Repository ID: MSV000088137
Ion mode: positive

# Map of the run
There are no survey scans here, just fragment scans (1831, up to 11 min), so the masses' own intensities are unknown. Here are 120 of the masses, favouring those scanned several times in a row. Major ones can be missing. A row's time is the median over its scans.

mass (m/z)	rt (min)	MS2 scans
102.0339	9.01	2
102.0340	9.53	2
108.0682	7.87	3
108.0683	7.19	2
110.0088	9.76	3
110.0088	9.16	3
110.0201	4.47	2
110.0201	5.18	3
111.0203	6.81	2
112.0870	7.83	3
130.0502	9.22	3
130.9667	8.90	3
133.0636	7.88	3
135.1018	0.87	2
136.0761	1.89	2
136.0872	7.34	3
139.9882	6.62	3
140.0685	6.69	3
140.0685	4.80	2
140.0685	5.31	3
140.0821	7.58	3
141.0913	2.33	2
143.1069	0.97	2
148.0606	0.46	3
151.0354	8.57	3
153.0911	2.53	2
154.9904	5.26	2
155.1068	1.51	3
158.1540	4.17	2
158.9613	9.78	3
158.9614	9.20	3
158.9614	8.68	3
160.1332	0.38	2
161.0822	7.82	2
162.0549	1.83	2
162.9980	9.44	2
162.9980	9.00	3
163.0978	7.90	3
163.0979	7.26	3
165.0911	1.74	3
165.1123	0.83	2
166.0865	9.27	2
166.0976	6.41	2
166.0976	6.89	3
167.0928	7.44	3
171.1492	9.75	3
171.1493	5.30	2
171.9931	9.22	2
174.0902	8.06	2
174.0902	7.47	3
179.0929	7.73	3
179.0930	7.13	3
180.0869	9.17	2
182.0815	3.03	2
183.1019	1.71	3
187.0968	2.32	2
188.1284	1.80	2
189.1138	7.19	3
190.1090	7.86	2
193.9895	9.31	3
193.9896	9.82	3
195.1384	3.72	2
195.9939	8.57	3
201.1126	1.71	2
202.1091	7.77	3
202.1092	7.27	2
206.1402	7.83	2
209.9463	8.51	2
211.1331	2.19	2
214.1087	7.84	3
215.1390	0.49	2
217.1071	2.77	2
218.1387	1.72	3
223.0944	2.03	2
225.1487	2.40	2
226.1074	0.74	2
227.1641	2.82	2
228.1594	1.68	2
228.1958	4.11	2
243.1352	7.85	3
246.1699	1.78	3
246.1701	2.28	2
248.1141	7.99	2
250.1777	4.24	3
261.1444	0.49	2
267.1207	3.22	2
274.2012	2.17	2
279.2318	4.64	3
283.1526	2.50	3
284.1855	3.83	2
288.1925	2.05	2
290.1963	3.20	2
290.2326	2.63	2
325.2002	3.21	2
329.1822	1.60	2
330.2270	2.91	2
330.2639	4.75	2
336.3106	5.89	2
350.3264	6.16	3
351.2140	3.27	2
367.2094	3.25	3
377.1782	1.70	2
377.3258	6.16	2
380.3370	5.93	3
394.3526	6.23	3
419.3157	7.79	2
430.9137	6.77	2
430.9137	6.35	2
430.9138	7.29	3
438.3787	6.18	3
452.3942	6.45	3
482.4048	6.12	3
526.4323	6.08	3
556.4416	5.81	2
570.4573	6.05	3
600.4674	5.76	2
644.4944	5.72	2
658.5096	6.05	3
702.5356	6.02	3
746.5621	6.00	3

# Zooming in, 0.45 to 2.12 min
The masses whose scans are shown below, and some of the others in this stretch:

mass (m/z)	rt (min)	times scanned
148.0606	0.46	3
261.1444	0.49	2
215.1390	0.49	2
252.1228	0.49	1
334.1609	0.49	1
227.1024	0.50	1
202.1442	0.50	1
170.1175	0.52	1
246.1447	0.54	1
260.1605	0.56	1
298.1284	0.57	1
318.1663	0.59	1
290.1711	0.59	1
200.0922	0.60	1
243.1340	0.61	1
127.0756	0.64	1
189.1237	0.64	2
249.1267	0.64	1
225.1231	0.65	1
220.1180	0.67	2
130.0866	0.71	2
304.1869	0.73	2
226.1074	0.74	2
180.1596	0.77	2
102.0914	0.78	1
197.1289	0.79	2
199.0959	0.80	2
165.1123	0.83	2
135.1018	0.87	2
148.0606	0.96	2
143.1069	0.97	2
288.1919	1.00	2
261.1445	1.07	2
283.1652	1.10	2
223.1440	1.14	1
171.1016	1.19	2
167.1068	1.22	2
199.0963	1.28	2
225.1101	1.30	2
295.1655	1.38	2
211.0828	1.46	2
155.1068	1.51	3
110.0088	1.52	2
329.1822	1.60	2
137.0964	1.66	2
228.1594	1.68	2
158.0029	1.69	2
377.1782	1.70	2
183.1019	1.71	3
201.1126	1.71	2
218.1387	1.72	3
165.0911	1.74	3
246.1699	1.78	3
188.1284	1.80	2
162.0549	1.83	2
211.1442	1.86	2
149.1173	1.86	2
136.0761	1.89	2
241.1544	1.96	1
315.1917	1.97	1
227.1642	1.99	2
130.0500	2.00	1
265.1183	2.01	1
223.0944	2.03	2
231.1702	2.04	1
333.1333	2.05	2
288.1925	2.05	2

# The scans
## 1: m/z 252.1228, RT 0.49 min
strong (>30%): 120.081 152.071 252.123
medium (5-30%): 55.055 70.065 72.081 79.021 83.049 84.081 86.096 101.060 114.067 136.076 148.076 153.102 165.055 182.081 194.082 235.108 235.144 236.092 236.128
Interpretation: The ion is C13H18NO4+.
Assigned peaks: 55.055 C4H7+ (loss of C9H11NO4); 70.065 C4H8N+ (loss of C9H10O4); 72.081 C4H10N+ (loss of C9H8O4); 83.049 C5H7O+ (loss of C8H11NO3); 84.081 C5H10N+ (loss of C8H8O4); 86.096 C5H12N+ (loss of C8H6O4); 101.060 C5H9O2+ (loss of C8H9NO2); 120.081 C8H10N+ (loss of C5H8O4); 136.076 C8H10NO+ (loss of C5H8O3); 148.076 C9H10NO+ (loss of C4H8O3); 152.071 C8H10NO2+ (loss of C5H8O2); 165.055 C9H9O3+ (loss of C4H9NO); 182.081 C9H12NO3+ (loss of C4H6O); 194.082 C10H12NO3+ (loss of C3H6O); 236.092 C12H14NO4+ (loss of CH4); 252.123 precursor

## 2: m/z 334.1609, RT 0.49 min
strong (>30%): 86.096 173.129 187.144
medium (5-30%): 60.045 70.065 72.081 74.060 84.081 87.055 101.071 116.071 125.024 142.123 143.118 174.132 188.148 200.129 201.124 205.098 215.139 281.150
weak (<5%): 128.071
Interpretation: Ion C13H24N3O7+, likely [M+H]+ of C13H23N3O7; structure open.
Assigned peaks: 60.045 C2H6NO+; 70.065 C4H8N+; 72.081 C4H10N+; 74.060 C3H8NO+; 84.081 C5H10N+; 86.096 C5H12N+; 87.055 C3H7N2O+; 101.071 C4H9N2O+; 116.071 C5H10NO2+; 125.024 C6H5O3+; 128.071 C6H10NO2+; 142.123 C8H16NO+ (loss of C5H8N2O6); 143.118 C7H15N2O+ (loss of C6H9NO6); 173.129 C8H17N2O2+ (loss of C5H7NO5); 187.144 C9H19N2O2+ (loss of C4H5NO5); 200.129 C10H18NO3+ (loss of C3H6N2O4); 201.124 C9H17N2O3+ (loss of C4H7NO4); 205.098 C11H13N2O2+; 215.139 C10H19N2O3+ (loss of C3H5NO4)

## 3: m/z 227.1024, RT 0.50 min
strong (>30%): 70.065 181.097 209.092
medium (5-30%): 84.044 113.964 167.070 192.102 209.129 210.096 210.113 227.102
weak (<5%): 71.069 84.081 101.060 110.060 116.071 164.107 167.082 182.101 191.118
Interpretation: The ion is C10H15N2O4+.
Assigned peaks: 70.065 C4H8N+ (loss of C6H7NO4); 84.044 C4H6NO+ (loss of C6H9NO3); 101.060 C5H9O2+ (loss of C5H6N2O2); 110.060 C6H8NO+ (loss of C4H7NO3); 116.071 C5H10NO2+ (loss of C5H5NO2); 167.070 C9H11O3+ (loss of CH4N2O); 181.097 C9H13N2O2+ (loss of CH2O2); 209.092 C10H13N2O3+ (loss of H2O); 227.102 precursor

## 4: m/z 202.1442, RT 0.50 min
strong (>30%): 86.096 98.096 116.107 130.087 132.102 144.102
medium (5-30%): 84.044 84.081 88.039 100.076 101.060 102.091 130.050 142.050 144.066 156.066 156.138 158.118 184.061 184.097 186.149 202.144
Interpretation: Ion C10H20NO3+, likely [M+H]+ of C10H19NO3; structure open. Likely class: Carboxylic acids and derivatives.
Candidates for C10H19NO3 [M+H]+, with the chance of each: CC(=O)CCNC(CC(C)C)C(=O)O (in silico), p=0.13; CC(=O)CC(C)NC(C(=O)O)C(C)C, p=0.07; something else, p=0.80
Assigned peaks: 84.044 C4H6NO+ (loss of C6H14O2); 84.081 C5H10N+ (loss of C5H10O3); 86.096 C5H12N+ (loss of C5H8O3); 88.039 C3H6NO2+ (loss of C7H14O); 98.096 C6H12N+ (loss of C4H8O3); 100.076 C5H10NO+ (loss of C5H10O2); 101.060 C5H9O2+ (loss of C5H11NO); 102.091 C5H12NO+ (loss of C5H8O2); 116.107 C6H14NO+ (loss of C4H6O2); 130.050 C5H8NO3+ (loss of C5H12); 130.087 C6H12NO2+ (loss of C4H8O); 132.102 C6H14NO2+ (loss of C4H6O); 144.066 C6H10NO3+ (loss of C4H10); 144.102 C7H14NO2+ (loss of C3H6O); 156.138 C9H18NO+ (loss of CH2O2); 158.118 C8H16NO2+ (loss of C2H4O); 202.144 precursor

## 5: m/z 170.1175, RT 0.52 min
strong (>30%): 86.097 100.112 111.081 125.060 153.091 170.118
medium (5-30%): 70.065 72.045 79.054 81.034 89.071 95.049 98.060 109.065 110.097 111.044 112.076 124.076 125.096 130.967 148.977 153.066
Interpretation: The ion is C9H16NO2+.
Assigned peaks: 70.065 C4H8N+ (loss of C5H8O2); 72.045 C3H6NO+ (loss of C6H10O); 79.054 C6H7+ (loss of C3H9NO2); 81.034 C5H5O+ (loss of C4H11NO); 86.097 C5H12N+ (loss of C4H4O2); 95.049 C6H7O+ (loss of C3H9NO); 98.060 C5H8NO+ (loss of C4H8O); 100.112 C6H14N+ (loss of C3H2O2); 109.065 C7H9O+ (loss of C2H7NO); 110.097 C7H12N+ (loss of C2H4O2); 111.044 C6H7O2+ (loss of C3H9N); 111.081 C7H11O+ (loss of C2H5NO); 112.076 C6H10NO+ (loss of C3H6O); 124.076 C7H10NO+ (loss of C2H6O); 125.060 C7H9O2+ (loss of C2H7N); 125.096 C8H13O+ (loss of CH3NO); 153.091 C9H13O2+ (loss of NH3); 170.118 precursor

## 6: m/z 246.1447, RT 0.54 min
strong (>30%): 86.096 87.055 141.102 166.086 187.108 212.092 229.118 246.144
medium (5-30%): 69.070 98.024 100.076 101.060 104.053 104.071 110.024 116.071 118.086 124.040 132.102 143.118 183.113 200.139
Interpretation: Ion C10H20N3O4+, likely [M+H]+ of C10H19N3O4; structure open.
Candidates for C10H19N3O4 [M+H]+, with the chance of each: Asparaginyl-Isoleucine, CCC(C)C(NC(=O)C(N)CC(N)=O)C(=O)O, p=0.18; Asn-Leu, CC(C)CC(NC(=O)C(N)CC(N)=O)C(=O)O, p=0.04; something else, p=0.78
Assigned peaks: 69.070 C5H9+ (loss of C5H11N3O4); 86.096 C5H12N+ (loss of C5H8N2O4); 87.055 C3H7N2O+ (loss of C7H13NO3); 98.024 C4H4NO2+ (loss of C6H16N2O2); 100.076 C5H10NO+ (loss of C5H10N2O3); 101.060 C5H9O2+ (loss of C5H11N3O2); 104.071 C4H10NO2+ (loss of C6H10N2O2); 110.024 C5H4NO2+; 116.071 C5H10NO2+ (loss of C5H10N2O2); 118.086 C5H12NO2+ (loss of C5H8N2O2); 124.040 C6H6NO2+; 132.102 C6H14NO2+ (loss of C4H6N2O2); 141.102 C7H13N2O+ (loss of C3H7NO3); 143.118 C7H15N2O+ (loss of C3H5NO3); 166.086 C9H12NO2+; 183.113 C9H15N2O2+ (loss of CH5NO2); 187.108 C8H15N2O3+ (loss of C2H5NO); 200.139 C9H18N3O2+ (loss of CH2O2); 229.118 C10H17N2O4+ (loss of NH3); 246.144 precursor

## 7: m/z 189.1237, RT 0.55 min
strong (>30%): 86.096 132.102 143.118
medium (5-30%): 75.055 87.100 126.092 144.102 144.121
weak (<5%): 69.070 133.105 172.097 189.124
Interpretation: Ion C8H17N2O3+, likely [M+H]+ of C8H16N2O3; structure open. Likely class: Carboxylic acids and derivatives.
Candidates for C8H16N2O3 [M+H]+, with the chance of each: Gly-Ile, CCC(C)C(NC(=O)CN)C(=O)O, p=0.15; Gly-Leu, CC(C)CC(NC(=O)CN)C(=O)O, p=0.12; something else, p=0.73
Assigned peaks: 69.070 C5H9+ (loss of C3H8N2O3); 75.055 C2H7N2O+ (loss of C6H10O2); 86.096 C5H12N+ (loss of C3H5NO3); 126.092 C7H12NO+ (loss of CH5NO2); 132.102 C6H14NO2+ (loss of C2H3NO); 143.118 C7H15N2O+ (loss of CH2O2); 144.102 C7H14NO2+ (loss of CH3NO); 189.124 precursor

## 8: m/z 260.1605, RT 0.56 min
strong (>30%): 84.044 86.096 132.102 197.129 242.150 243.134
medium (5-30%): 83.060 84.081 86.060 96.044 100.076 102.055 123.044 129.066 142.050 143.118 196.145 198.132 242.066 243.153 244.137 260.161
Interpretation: Ion C11H22N3O4+, likely [M+H]+ of C11H21N3O4; structure open. Likely class: Carboxylic acids and derivatives.
Candidates for C11H21N3O4 [M+H]+, with the chance of each: Gln-Ile, CCC(C)C(NC(=O)C(N)CCC(N)=O)C(=O)O, p=0.10; Gln-Leu, CC(C)CC(NC(=O)C(N)CCC(N)=O)C(=O)O, p=0.06; something else, p=0.84
Assigned peaks: 83.060 C4H7N2+ (loss of C7H15NO4); 84.044 C4H6NO+ (loss of C7H16N2O3); 84.081 C5H10N+ (loss of C6H12N2O4); 86.060 C4H8NO+ (loss of C7H14N2O3); 86.096 C5H12N+ (loss of C6H10N2O4); 96.044 C5H6NO+ (loss of C6H16N2O3); 100.076 C5H10NO+ (loss of C6H12N2O3); 102.055 C4H8NO2+ (loss of C7H14N2O2); 123.044 C7H7O2+; 129.066 C5H9N2O2+ (loss of C6H13NO2); 132.102 C6H14NO2+ (loss of C5H8N2O2); 142.050 C6H8NO3+ (loss of C5H14N2O); 143.118 C7H15N2O+ (loss of C4H7NO3); 196.145 C10H18N3O+ (loss of CH2O2 + H2O); 197.129 C10H17N2O2+ (loss of CH5NO2); 242.150 C11H20N3O3+ (loss of H2O); 243.134 C11H19N2O4+ (loss of NH3); 260.161 precursor

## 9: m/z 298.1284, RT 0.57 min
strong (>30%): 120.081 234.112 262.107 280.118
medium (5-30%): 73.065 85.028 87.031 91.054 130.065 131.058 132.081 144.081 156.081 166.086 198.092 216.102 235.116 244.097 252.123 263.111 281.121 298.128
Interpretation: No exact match. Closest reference: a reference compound, O=CC(NC(Cc1ccccc1)C(=O)O)C(O)C(O)C(O)CO ([M+H]+ 328.1391), shifted by -30.0106 (-CH2O). 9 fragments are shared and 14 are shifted. Ion C14H20NO6+, neutral C14H19NO6. Treat the relationship as a lead only.
Assigned peaks: 85.028 C4H5O2+; 91.054 C7H7+; 120.081 C8H10N+ (loss of C6H10O6); 130.065 C9H8N+ (loss of C5H12O6); 132.081 C9H10N+ (loss of C5H10O6); 144.081 C10H10N+ (loss of C4H10O6); 156.081 C11H10N+; 166.086 C9H12NO2+ (loss of C5H8O4); 198.092 C13H12NO+; 216.102 C13H14NO2+; 234.112 C13H16NO3+ (loss of CH2O2 + H2O); 244.097 C14H14NO3+ (loss of 3 H2O); 252.123 C13H18NO4+ (loss of CH2O2); 262.107 C14H16NO4+ (loss of 2 H2O); 280.118 C14H18NO5+ (loss of H2O); 298.128 precursor

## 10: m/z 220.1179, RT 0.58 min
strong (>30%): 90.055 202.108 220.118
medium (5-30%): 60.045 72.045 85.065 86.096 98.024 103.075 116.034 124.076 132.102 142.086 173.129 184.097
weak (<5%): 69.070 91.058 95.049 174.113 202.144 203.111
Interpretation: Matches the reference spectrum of pantothenic acid. Formula C9H17NO5, ion [M+H]+, structure CC(C)(CO)C(O)C(=O)NCCC(=O)O.
Assigned peaks: 69.070 C5H9+ (loss of C4H9NO5); 72.045 C3H6NO+ (loss of C6H12O4); 85.065 C5H9O+ (loss of C4H9NO4); 86.096 C5H12N+ (loss of C4H6O5); 90.055 C3H8NO2+ (loss of C6H10O3); 95.049 C6H7O+; 98.024 C4H4NO2+; 103.075 C5H11O2+ (piece *C(O)C(C)(C)CO); 116.034 C4H6NO3+ (piece *C(=O)NCCC(=O)O); 124.076 C7H10NO+; 142.086 C7H12NO2+ (loss of C2H6O3); 174.113 C8H16NO3+ (loss of CH2O2); 184.097 C9H14NO3+ (loss of 2 H2O); 202.108 C9H16NO4+ (loss of H2O); 220.118 precursor

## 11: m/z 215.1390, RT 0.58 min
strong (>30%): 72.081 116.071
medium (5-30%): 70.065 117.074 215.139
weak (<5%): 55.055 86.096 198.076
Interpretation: Level 2: Valylproline | C10H18N2O3 | [M+H]+ | CC(C)C(N)C(=O)N1CCCC1C(=O)O.
Assigned peaks: 55.055 C4H7+ (loss of C6H12N2O3); 70.065 C4H8N+ pyrrolinium (proline/pyrrolidine immonium); 72.081 C4H10N+ valine immonium; 86.096 C5H12N+ (loss of C5H7NO3); 116.071 C5H10NO2+ (piece *N1CCCC1C(=O)O); 215.139 precursor

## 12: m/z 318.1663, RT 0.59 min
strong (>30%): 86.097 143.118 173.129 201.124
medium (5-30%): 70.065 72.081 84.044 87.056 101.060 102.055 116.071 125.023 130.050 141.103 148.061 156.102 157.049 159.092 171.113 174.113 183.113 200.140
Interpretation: Ion C13H24N3O6+, likely [M+H]+ of C13H23N3O6; structure open.
Assigned peaks: 70.065 C4H8N+; 72.081 C4H10N+; 84.044 C4H6NO+; 86.097 C5H12N+; 87.056 C3H7N2O+; 101.060 C5H9O2+; 102.055 C4H8NO2+; 116.071 C5H10NO2+; 125.023 C6H5O3+ (loss of C7H19N3O3); 130.050 C5H8NO3+ (loss of C8H16N2O3); 141.103 C7H13N2O+ (loss of C6H11NO5); 143.118 C7H15N2O+ (loss of C6H9NO5); 148.061 C5H10NO4+ (loss of C8H14N2O2); 156.102 C8H14NO2+ (loss of C5H10N2O4); 157.049 C7H9O4+ (loss of C6H15N3O2); 159.092 C10H11N2+; 171.113 C8H15N2O2+ (loss of C5H9NO4); 173.129 C8H17N2O2+ (loss of C5H7NO4); 174.113 C8H16NO3+ (loss of C5H8N2O3); 183.113 C9H15N2O2+ (loss of C4H9NO4); 200.140 C9H18N3O2+ (loss of C4H6O4); 201.124 C9H17N2O3+ (loss of C4H7NO3)

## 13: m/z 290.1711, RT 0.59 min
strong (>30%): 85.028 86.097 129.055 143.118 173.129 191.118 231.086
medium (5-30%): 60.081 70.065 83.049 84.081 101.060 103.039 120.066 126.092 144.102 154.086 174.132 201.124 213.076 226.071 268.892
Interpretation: The ion is C12H24N3O5+.
Assigned peaks: 60.081 C3H10N+; 70.065 C4H8N+; 83.049 C5H7O+; 84.081 C5H10N+; 85.028 C4H5O2+; 86.097 C5H12N+; 101.060 C5H9O2+ (loss of C7H15N3O3); 103.039 C4H7O3+ (loss of C8H17N3O2); 120.066 C4H10NO3+ (loss of C8H14N2O2); 126.092 C7H12NO+ (loss of C5H12N2O4); 129.055 C6H9O3+ (loss of C6H15N3O2); 143.118 C7H15N2O+ (loss of C5H9NO4); 144.102 C7H14NO2+ (loss of C5H10N2O3); 154.086 C8H12NO2+ (loss of C4H12N2O3); 173.129 C8H17N2O2+ (loss of C4H7NO3); 191.118 C11H15N2O+; 201.124 C9H17N2O3+ (loss of C3H7NO2)

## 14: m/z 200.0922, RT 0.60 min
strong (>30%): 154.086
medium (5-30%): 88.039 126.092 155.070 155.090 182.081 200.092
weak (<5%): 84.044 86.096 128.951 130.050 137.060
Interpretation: Best ion formula, uncertain: C9H14NO4+.
Assigned peaks: 84.044 C4H6NO+ (loss of C5H8O3); 86.096 C5H12N+ (loss of C4H2O4); 88.039 C3H6NO2+ (loss of C6H8O2); 126.092 C7H12NO+ (loss of C2H2O3); 130.050 C5H8NO3+ (loss of C4H6O); 154.086 C8H12NO2+ (loss of CH2O2); 155.070 C8H11O3+ (loss of CH3NO); 182.081 C9H12NO3+ (loss of H2O); 200.092 precursor

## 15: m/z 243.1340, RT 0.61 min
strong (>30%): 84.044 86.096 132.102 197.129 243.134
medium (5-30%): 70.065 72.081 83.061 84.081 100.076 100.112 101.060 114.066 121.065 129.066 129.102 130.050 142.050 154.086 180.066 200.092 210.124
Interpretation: Comes out with scan 8, and together they fit one molecule, C11H21N3O4, as [M+H]+ there and [M+H-NH3]+ here. That would make the ion C11H19N2O4+.
Assigned peaks: 70.065 C4H8N+ (loss of C7H11NO4); 72.081 C4H10N+ (loss of C7H9NO4); 83.061 C4H7N2+ (loss of C7H12O4); 84.044 C4H6NO+ (loss of C7H13NO3); 84.081 C5H10N+ (loss of C6H9NO4); 86.096 C5H12N+ (loss of C6H7NO4); 100.076 C5H10NO+ (loss of C6H9NO3); 100.112 C6H14N+ (loss of C5H5NO4); 101.060 C5H9O2+ (loss of C6H10N2O2); 121.065 C8H9O+ (loss of C3H10N2O3); 129.066 C5H9N2O2+ (loss of C6H10O2); 129.102 C6H13N2O+ (loss of C5H6O3); 130.050 C5H8NO3+ (loss of C6H11NO); 132.102 C6H14NO2+ (loss of C5H5NO2); 142.050 C6H8NO3+ (loss of C5H11NO); 154.086 C8H12NO2+ (loss of C3H7NO2); 180.066 C9H10NO3+; 197.129 C10H17N2O2+ (loss of CH2O2); 200.092 C9H14NO4+ (loss of C2H5N); 243.134 precursor

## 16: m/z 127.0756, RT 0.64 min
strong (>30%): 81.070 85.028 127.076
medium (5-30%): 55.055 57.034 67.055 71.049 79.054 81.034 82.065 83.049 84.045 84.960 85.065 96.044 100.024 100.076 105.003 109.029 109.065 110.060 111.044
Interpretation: The ion is C7H11O2+.
Assigned peaks: 55.055 C4H7+ (loss of C3H4O2); 57.034 C3H5O+ (loss of C4H6O); 67.055 C5H7+ (loss of C2H4O2); 71.049 C4H7O+ (loss of C3H4O); 79.054 C6H7+ (loss of CH4O2); 81.034 C5H5O+ (loss of C2H6O); 81.070 C6H9+ (loss of CH2O2); 83.049 C5H7O+ (loss of C2H4O); 85.028 C4H5O2+ (loss of C3H6); 85.065 C5H9O+ (loss of C2H2O); 109.065 C7H9O+ (loss of H2O); 111.044 C6H7O2+ (loss of CH4); 127.076 precursor

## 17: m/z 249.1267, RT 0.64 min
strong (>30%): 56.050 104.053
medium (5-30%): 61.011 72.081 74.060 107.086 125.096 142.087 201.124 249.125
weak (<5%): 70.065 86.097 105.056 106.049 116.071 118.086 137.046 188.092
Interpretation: C10H20N2O3S, [M+H]+: met-val or an isomer (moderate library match). CSCCC(N)C(=O)NC(C(=O)O)C(C)C.
Assigned peaks: 56.050 C3H6N+ (loss of C7H15NO3S); 61.011 C2H5S+ (loss of C8H16N2O3); 70.065 C4H8N+ (loss of C6H13NO3S); 72.081 C4H10N+ (loss of C6H11NO3S); 74.060 C3H8NO+ (loss of C7H13NO2S); 86.097 C5H12N+ (loss of C5H9NO3S); 104.053 C4H10NS+ (loss of C6H11NO3); 116.071 C5H10NO2+ (loss of C5H11NOS); 118.086 C5H12NO2+ (loss of C5H9NOS); 201.124 C9H17N2O3+ (loss of CH4S); 249.125 precursor

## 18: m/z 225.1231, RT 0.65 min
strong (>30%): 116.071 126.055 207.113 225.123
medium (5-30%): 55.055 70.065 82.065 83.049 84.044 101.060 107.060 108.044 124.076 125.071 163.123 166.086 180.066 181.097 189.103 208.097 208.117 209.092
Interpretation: Ion C11H17N2O3+, likely [M+H]+ of C11H16N2O3; structure open.
Assigned peaks: 55.055 C4H7+ (loss of C7H10N2O3); 70.065 C4H8N+ (loss of C7H9NO3); 82.065 C5H8N+ (loss of C6H9NO3); 83.049 C5H7O+ (loss of C6H10N2O2); 84.044 C4H6NO+ (loss of C7H11NO2); 101.060 C5H9O2+ (loss of C6H8N2O); 107.060 C6H7N2+ (loss of C5H10O3); 108.044 C6H6NO+ (loss of C5H11NO2); 116.071 C5H10NO2+ (loss of C6H7NO); 124.076 C7H10NO+ (loss of C4H7NO2); 125.071 C6H9N2O+ (loss of C5H8O2); 126.055 C6H8NO2+ (loss of C5H9NO); 163.123 C10H15N2+ (loss of CH2O3); 166.086 C9H12NO2+ (loss of C2H5NO); 180.066 C9H10NO3+ (loss of C2H7N); 181.097 C9H13N2O2+ (loss of C2H4O); 189.103 C11H13N2O+ (loss of 2 H2O); 207.113 C11H15N2O2+ (loss of H2O); 208.097 C11H14NO3+ (loss of NH3); 209.092 C10H13N2O3+ (loss of CH4); 225.123 precursor

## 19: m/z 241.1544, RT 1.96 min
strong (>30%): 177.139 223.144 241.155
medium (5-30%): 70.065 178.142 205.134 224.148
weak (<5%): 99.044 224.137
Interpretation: The ion is C12H21N2O3+.
Assigned peaks: 70.065 C4H8N+ (loss of C8H13NO3); 99.044 C5H7O2+ (loss of C7H14N2O); 177.139 C11H17N2+ (loss of CH2O2 + H2O); 205.134 C12H17N2O+ (loss of 2 H2O); 223.144 C12H19N2O2+ (loss of H2O); 241.155 precursor

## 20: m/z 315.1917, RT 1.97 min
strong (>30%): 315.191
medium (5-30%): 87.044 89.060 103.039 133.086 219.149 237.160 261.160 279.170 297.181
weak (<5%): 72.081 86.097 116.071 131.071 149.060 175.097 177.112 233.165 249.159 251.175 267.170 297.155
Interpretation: Ion C15H27N2O5+, likely [M+H]+ of C15H26N2O5; structure open.
Assigned peaks: 72.081 C4H10N+; 86.097 C5H12N+; 87.044 C4H7O2+; 89.060 C4H9O2+; 103.039 C4H7O3+; 116.071 C5H10NO2+ (loss of C10H17NO3); 131.071 C6H11O3+ (loss of C9H16N2O2); 133.086 C6H13O3+ (loss of C9H14N2O2); 149.060 C9H9O2+; 175.097 C8H15O4+ (loss of C7H12N2O); 177.112 C8H17O4+ (loss of C7H10N2O); 219.149 C13H19N2O+; 233.165 C14H21N2O+; 237.160 C13H21N2O2+ (loss of C2H6O3); 249.159 C14H21N2O2+; 251.175 C14H23N2O2+ (loss of CH2O2 + H2O); 261.160 C15H21N2O2+ (loss of 3 H2O); 267.170 C14H23N2O3+ (loss of CH4O2); 279.170 C15H23N2O3+ (loss of 2 H2O); 297.181 C15H25N2O4+ (loss of H2O); 315.191 precursor

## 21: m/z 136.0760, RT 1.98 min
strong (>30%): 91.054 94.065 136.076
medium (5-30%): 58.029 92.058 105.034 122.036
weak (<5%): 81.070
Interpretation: The ion is C8H10NO+.
Assigned peaks: 58.029 C2H4NO+ (loss of C6H6); 91.054 C7H7+ (loss of CH3NO); 94.065 C6H8N+ (loss of C2H2O); 105.034 C7H5O+ (loss of CH5N); 136.076 precursor

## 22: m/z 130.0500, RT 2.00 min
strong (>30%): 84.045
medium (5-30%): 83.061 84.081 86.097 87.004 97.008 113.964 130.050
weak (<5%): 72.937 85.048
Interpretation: The ion is C5H8NO3+. Possibly formed in the source.
Assigned peaks: 84.045 C4H6NO+ (loss of CH2O2); 130.050 precursor

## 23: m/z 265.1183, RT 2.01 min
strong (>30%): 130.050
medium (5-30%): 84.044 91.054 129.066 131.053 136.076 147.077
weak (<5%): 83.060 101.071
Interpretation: [M+H]+, C13H16N2O4, NC(=O)CCC(NC(=O)Cc1ccccc1)C(=O)O, Phenylacetylglutamine [level 2].
Assigned peaks: 83.060 C4H7N2+ (loss of C9H10O4); 84.044 C4H6NO+ (loss of C9H11NO3); 91.054 C7H7+ benzyl/tropylium; 101.071 C4H9N2O+ (loss of C9H8O3); 129.066 C5H9N2O2+ (loss of C8H8O2); 130.050 C5H8NO3+ (piece *C(CCC(N)=O)C(=O)O); 136.076 C8H10NO+ (piece *NC(=O)Cc1ccccc1); 147.077 C5H11N2O3+ (piece *NC(CCC(N)=O)C(=O)O)

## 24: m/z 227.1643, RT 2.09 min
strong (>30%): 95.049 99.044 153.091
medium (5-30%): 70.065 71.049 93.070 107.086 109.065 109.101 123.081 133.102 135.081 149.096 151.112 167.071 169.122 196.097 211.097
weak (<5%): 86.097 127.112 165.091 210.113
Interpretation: Formula only (level 4): ion C13H23O3+; adduct uncertain.
Assigned peaks: 71.049 C4H7O+ (loss of C9H16O2); 93.070 C7H9+ (loss of C6H14O3); 95.049 C6H7O+ (loss of C7H16O2); 99.044 C5H7O2+ (loss of C8H16O); 107.086 C8H11+ (loss of C5H12O3); 109.065 C7H9O+ (loss of C6H14O2); 109.101 C8H13+ (loss of C5H10O3); 123.081 C8H11O+ (loss of C5H12O2); 127.112 C8H15O+ (loss of C5H8O2); 133.102 C10H13+; 149.096 C10H13O+; 151.112 C10H15O+ (loss of C3H8O2); 153.091 C9H13O2+ (loss of C4H10O); 165.091 C10H13O2+; 169.122 C10H17O2+ (loss of C3H6O)

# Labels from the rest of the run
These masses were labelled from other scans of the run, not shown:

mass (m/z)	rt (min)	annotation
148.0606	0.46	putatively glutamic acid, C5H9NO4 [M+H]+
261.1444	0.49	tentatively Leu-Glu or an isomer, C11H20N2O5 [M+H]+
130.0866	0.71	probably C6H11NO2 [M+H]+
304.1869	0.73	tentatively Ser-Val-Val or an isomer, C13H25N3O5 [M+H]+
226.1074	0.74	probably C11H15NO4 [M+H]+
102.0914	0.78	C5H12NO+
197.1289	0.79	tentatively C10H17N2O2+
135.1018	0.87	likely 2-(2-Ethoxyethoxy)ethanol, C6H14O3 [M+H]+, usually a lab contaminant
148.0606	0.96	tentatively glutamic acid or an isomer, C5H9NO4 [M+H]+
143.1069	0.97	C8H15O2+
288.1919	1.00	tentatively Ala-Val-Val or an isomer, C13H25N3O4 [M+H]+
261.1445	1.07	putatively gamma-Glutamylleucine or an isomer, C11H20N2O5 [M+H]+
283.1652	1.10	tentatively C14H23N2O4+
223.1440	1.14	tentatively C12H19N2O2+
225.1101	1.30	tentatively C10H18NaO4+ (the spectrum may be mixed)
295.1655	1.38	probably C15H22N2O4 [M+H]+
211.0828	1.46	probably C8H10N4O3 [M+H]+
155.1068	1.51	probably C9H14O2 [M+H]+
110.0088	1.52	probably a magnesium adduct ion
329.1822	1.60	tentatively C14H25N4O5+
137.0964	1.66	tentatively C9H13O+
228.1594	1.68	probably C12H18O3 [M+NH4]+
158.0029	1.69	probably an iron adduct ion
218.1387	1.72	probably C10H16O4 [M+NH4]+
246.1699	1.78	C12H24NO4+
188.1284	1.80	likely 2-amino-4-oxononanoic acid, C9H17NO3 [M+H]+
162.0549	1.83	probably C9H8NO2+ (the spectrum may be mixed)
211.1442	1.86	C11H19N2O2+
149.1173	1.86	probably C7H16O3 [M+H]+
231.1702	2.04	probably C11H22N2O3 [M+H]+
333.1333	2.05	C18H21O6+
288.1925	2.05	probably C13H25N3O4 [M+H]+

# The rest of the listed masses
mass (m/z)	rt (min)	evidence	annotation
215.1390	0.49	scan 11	putatively Valylproline, C10H18N2O3 [M+H]+
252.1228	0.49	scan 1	C13H18NO4+
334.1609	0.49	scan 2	probably C13H23N3O7 [M+H]+
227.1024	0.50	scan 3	C10H15N2O4+
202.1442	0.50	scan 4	probably C10H19NO3 [M+H]+
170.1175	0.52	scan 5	C9H16NO2+
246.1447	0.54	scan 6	probably C10H19N3O4 [M+H]+
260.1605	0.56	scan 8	probably C11H21N3O4 [M+H]+
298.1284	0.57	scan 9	probably C14H19NO6 [M+H]+
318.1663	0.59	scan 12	probably C13H23N3O6 [M+H]+
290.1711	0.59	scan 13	C12H24N3O5+
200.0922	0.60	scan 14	tentatively C9H14NO4+
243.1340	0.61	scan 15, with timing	probably [M+H-NH3]+ of the molecule that gives 260.1605 (C11H21N3O4)
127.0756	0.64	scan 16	C7H11O2+
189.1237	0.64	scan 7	probably C8H16N2O3 [M+H]+
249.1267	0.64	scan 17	tentatively met-val or an isomer, C10H20N2O3S [M+H]+
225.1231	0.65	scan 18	probably C11H16N2O3 [M+H]+
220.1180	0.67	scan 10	putatively pantothenic acid, C9H17NO5 [M+H]+
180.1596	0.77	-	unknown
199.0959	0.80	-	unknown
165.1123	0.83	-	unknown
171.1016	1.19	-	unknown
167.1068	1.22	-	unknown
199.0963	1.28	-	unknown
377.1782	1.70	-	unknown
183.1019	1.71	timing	probably [M+H-H2O]+ of the molecule that gives 218.1387 (C10H16O4)
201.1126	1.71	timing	probably [M+H]+ of the molecule that gives 218.1387 (C10H16O4)
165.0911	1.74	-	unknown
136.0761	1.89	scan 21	C8H10NO+
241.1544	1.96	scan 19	C12H21N2O3+
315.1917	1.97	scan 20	probably C15H26N2O5 [M+H]+
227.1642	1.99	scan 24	C13H23O3+
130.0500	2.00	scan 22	C5H8NO3+
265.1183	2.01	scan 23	putatively Phenylacetylglutamine, C13H16N2O4 [M+H]+
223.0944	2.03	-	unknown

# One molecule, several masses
- At 0.56 min, 2 masses probably come from one molecule, C11H21N3O4: 260.1605 [M+H]+ and 243.1340 [M+H-NH3]+.
- At 1.72 min, 3 masses probably come from one molecule, C10H16O4: 218.1387 [M+NH4]+, 201.1126 [M+H]+ and 183.1019 [M+H-H2O]+.